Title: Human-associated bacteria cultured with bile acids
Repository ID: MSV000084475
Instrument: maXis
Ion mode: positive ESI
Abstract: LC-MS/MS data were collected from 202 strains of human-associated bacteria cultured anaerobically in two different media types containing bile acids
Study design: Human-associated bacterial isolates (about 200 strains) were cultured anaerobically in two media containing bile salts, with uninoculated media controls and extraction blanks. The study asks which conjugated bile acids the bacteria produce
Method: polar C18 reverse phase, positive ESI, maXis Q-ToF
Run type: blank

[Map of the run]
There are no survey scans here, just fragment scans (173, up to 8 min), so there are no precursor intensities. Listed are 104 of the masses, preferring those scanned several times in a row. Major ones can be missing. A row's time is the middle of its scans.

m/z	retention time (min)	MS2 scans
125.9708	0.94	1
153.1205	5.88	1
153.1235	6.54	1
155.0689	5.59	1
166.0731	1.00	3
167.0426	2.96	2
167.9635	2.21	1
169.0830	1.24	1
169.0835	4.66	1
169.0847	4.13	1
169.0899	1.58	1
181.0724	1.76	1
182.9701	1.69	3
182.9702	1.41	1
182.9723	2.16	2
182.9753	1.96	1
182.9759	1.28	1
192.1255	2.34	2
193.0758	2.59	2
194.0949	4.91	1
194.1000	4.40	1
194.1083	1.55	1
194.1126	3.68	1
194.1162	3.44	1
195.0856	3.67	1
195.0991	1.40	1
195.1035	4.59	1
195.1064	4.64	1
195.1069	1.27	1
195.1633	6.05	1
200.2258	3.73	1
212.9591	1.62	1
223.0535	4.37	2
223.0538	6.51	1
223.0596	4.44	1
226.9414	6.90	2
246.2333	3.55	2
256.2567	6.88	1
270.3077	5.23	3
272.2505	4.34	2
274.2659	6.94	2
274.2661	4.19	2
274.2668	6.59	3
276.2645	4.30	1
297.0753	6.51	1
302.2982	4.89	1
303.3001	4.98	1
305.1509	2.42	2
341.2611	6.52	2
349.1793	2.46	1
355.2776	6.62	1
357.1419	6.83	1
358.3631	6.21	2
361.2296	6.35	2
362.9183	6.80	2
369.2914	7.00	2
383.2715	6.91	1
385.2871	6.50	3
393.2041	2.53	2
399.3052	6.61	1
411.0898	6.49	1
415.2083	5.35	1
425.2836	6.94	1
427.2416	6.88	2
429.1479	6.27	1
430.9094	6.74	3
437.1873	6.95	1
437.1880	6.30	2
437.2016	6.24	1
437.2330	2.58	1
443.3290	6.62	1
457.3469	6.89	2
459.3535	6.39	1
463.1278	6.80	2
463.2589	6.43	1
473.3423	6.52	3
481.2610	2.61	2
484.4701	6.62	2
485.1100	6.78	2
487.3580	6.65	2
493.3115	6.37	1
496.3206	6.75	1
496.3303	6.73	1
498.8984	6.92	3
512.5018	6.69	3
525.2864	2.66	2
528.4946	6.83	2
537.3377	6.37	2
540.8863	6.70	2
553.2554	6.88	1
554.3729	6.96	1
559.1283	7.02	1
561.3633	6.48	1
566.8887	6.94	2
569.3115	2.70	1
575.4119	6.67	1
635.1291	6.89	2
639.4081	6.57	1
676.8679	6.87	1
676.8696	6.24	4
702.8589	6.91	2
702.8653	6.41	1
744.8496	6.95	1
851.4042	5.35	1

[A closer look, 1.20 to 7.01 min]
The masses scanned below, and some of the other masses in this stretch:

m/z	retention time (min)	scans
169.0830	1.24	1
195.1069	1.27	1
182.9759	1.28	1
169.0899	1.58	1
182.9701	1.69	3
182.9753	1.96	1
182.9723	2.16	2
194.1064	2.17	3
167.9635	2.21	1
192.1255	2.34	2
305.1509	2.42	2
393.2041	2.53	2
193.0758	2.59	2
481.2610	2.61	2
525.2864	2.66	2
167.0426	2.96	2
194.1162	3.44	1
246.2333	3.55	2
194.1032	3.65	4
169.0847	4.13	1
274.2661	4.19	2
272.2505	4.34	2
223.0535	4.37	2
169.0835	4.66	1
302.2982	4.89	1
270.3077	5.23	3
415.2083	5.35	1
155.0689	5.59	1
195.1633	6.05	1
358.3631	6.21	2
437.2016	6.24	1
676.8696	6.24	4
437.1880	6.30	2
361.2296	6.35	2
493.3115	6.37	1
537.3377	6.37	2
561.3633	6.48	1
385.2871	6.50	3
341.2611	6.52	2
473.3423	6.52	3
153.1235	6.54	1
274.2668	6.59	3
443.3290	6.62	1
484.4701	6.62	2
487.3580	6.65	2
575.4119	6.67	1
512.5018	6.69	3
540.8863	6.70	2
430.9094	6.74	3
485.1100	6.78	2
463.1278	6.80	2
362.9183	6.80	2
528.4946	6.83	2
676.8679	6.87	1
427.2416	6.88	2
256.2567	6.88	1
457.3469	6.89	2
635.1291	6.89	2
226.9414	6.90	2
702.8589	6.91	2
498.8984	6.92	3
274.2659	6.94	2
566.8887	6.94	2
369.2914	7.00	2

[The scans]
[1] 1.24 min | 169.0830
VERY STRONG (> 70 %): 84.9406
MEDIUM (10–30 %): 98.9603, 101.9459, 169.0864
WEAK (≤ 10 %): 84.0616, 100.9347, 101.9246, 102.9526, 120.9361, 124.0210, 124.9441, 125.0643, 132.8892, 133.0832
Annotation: Ion formula probably C5H9N6O+. Another ion of the same compound would help confirm this. Much of the strong signal is not assigned to this ion.

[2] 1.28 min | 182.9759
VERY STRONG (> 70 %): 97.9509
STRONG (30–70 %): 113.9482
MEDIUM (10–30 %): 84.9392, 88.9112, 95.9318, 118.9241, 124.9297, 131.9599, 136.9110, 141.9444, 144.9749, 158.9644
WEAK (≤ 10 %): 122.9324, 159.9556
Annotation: Likely inorganic or metal-containing ion.

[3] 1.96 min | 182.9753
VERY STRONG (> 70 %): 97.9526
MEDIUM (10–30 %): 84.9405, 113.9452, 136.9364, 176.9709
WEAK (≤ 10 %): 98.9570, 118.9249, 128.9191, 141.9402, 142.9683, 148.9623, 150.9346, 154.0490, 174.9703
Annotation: Likely inorganic or metal-containing ion.

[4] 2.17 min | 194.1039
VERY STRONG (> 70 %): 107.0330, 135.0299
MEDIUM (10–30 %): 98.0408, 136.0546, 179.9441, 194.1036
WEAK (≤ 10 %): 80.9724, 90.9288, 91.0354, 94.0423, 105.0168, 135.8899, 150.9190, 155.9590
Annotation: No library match. Formula: undetermined. Mass differences fit C3H9N to 135.0299.

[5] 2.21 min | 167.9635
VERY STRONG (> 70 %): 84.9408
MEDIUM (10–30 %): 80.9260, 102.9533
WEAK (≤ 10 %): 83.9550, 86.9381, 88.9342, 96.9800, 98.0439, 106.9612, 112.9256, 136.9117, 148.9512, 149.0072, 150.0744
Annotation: Likely inorganic or metal-containing ion.

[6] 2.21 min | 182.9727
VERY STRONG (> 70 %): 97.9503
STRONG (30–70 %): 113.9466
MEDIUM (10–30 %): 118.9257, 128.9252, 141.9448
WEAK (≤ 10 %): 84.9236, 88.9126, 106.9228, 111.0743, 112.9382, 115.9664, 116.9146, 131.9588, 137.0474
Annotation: Likely inorganic or metal-containing ion.

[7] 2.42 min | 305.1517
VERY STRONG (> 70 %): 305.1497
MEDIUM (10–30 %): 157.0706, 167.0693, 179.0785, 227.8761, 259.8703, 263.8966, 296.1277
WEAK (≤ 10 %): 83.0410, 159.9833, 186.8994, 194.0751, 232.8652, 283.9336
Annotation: Ion formula probably C16H21N2O4+. May be an in-source fragment.

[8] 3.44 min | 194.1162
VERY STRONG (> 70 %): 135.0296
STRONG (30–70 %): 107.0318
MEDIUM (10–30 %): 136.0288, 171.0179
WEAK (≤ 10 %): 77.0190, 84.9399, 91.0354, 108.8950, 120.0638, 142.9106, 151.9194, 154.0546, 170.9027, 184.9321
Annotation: Ion formula probably C11H16NO2+. This scan alone may not settle the call. Much of the strong signal is not assigned to this ion.

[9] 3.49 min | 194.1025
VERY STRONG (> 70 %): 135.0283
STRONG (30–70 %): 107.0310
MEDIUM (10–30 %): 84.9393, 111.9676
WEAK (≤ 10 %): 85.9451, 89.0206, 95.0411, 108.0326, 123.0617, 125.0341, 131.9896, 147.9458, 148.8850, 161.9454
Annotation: Ion formula probably C8H12N5O+. This scan alone may not settle the call. Much of the strong signal is not assigned to this ion.

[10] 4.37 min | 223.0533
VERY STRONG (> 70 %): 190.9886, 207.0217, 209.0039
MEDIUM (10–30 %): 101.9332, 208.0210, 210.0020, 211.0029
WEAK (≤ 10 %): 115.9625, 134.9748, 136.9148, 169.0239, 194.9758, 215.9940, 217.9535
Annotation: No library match. Formula: undetermined.

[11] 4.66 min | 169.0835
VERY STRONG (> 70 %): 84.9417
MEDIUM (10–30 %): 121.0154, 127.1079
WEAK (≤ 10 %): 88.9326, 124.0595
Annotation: Ion formula probably C7H14NaO3+. Much of the strong signal is not assigned to this ion.

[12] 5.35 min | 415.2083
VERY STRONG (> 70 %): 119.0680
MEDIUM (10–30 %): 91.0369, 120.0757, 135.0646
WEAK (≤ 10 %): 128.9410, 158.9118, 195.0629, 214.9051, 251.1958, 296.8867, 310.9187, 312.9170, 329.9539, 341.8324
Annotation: Ion formula probably C22H32NaO6+. This scan alone may not settle the call.

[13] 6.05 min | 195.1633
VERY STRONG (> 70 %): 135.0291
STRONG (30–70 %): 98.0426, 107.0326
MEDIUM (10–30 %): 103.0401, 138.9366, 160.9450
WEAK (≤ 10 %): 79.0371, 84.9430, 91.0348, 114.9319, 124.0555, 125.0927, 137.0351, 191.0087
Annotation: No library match. Formula: undetermined.

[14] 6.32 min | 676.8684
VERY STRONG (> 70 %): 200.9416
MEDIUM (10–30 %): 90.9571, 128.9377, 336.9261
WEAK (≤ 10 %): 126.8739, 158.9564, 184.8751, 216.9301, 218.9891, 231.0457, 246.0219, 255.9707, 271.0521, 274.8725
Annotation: Likely inorganic or metal-containing ion.

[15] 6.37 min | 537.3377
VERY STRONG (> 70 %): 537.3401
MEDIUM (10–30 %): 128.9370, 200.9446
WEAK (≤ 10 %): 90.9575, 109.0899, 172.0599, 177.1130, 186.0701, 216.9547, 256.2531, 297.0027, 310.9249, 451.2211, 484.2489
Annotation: Ion formula probably C28H50NaO8+. This scan alone may not settle the call.

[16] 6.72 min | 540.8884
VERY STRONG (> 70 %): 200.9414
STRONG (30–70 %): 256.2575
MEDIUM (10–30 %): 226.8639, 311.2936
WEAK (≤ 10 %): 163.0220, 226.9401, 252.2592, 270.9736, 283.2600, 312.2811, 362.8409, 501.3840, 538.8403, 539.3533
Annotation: Likely inorganic or metal-containing ion. This scan alone may not settle the call.

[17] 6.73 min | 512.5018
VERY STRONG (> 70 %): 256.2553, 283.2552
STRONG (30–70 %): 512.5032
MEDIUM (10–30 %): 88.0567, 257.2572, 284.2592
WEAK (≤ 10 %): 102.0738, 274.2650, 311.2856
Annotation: The ion is C32H66NO3+. This scan alone may not settle the call. Much of the strong signal is not assigned to this ion.

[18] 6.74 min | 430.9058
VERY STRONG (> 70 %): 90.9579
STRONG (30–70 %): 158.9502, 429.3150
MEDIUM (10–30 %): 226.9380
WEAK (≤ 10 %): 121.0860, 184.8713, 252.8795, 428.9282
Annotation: Likely inorganic or metal-containing ion.

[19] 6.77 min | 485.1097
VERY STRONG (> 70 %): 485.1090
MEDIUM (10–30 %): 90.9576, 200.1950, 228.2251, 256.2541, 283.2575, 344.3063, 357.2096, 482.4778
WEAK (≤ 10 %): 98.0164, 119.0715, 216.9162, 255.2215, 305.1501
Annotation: Ion formula probably C23H21F3N2NaO3S+. Another ion of the same compound would help confirm this.

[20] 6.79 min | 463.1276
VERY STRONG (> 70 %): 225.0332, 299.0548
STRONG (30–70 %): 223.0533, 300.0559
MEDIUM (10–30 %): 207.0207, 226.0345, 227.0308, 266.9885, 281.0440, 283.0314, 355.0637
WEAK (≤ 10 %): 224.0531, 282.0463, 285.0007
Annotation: Ion formula probably C23H22F3N2O3S+. This scan alone may not settle the call.
Peak assignments: 355.0637 C20H12F3NS+•

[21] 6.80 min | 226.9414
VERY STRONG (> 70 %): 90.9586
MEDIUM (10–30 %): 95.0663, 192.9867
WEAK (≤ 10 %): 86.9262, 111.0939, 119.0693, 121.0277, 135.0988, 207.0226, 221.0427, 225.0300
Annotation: Ion formula probably C8HCl2N2O2+. This scan alone may not settle the call.

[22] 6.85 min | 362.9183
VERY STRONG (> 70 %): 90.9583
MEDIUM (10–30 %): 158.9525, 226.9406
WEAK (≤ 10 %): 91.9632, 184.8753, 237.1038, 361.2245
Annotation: Likely inorganic or metal-containing ion. This scan alone may not settle the call.

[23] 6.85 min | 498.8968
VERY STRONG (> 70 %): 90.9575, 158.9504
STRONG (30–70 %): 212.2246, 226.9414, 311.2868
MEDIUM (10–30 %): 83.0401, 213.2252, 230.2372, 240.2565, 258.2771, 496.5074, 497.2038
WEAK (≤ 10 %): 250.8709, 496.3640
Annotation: Likely salt cluster ion.

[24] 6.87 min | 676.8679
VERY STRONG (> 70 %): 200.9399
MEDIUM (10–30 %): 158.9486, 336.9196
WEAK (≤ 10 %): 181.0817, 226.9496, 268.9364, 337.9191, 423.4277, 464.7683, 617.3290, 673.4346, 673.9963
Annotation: Likely inorganic or metal-containing ion.

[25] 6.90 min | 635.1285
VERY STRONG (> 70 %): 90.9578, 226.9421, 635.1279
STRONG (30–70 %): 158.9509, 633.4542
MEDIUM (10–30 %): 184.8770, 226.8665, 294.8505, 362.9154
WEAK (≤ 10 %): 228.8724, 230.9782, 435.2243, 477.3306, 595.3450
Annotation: Likely inorganic or metal-containing ion. This scan alone may not settle the call.

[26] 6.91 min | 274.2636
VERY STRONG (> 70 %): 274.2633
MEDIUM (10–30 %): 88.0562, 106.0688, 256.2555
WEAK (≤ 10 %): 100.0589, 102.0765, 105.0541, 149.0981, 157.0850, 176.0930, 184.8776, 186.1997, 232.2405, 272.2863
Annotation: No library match. Formula: undetermined.

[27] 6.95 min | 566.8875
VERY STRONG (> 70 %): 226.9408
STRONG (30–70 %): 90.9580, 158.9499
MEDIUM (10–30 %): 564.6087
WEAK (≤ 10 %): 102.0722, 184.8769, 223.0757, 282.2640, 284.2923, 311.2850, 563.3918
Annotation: Likely salt cluster ion.

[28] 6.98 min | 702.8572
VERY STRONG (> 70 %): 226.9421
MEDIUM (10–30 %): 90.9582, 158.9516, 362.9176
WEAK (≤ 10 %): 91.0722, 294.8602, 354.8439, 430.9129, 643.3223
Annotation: Probably not a sample metabolite as such: salt cluster ion, C7H14O21P2Na9+. This scan alone may not settle the call.

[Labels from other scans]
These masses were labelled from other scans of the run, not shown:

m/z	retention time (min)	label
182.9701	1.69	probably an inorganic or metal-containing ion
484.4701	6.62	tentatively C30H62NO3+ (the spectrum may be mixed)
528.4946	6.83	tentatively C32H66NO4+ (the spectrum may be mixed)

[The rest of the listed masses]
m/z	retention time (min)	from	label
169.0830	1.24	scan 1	tentatively C5H9N6O+ (the spectrum may be mixed)
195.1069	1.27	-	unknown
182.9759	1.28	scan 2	probably an inorganic or metal-containing ion
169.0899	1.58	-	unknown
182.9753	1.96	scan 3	probably an inorganic or metal-containing ion
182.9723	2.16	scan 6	probably an inorganic or metal-containing ion
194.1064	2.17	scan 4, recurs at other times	unknown (perhaps background, or a peak's tail)
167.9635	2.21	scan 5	probably an inorganic or metal-containing ion
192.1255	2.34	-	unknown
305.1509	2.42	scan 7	tentatively C16H21N2O4+
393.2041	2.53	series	likely a PEG-type polymer or detergent, one of a series with steps of C2H4O
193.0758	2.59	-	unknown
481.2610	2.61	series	likely a PEG-type polymer or detergent, one of a series with steps of C2H4O
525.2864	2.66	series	likely a PEG-type polymer or detergent, one of a series with steps of C2H4O
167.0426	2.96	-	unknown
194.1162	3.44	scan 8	tentatively C11H16NO2+ (the spectrum may be mixed)
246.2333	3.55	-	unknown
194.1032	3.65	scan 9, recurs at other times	tentatively C8H12N5O+ (the spectrum may be mixed) (perhaps background, or a peak's tail)
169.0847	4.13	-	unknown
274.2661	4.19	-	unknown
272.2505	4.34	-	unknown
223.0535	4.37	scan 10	unknown
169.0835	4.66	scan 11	tentatively C7H14NaO3+ (the spectrum may be mixed)
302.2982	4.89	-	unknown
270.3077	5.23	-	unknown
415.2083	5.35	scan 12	tentatively C22H32NaO6+
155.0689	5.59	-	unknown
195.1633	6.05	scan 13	unknown
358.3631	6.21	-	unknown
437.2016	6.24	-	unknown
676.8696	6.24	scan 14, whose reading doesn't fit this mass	unknown
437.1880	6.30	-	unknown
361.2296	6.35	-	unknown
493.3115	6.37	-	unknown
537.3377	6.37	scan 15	tentatively C28H50NaO8+
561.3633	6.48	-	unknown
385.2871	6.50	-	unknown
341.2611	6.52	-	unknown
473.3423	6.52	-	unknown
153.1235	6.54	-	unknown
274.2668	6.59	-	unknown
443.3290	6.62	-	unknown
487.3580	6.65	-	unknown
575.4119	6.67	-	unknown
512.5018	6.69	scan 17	probably C32H66NO3+ (the spectrum may be mixed)
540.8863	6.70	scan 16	probably an inorganic or metal-containing ion
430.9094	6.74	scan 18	probably an inorganic or metal-containing ion
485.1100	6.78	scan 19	tentatively C23H21F3N2NaO3S+
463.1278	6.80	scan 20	tentatively C23H22F3N2O3S+
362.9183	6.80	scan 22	probably an inorganic or metal-containing ion
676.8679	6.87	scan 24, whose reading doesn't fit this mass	unknown
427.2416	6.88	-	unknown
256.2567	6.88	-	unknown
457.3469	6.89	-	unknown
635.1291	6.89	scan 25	probably an inorganic or metal-containing ion
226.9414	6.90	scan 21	tentatively C8HCl2N2O2+
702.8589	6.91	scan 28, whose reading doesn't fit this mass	unknown
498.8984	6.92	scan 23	probably a salt cluster ion
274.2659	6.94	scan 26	unknown
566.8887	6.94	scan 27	probably a salt cluster ion
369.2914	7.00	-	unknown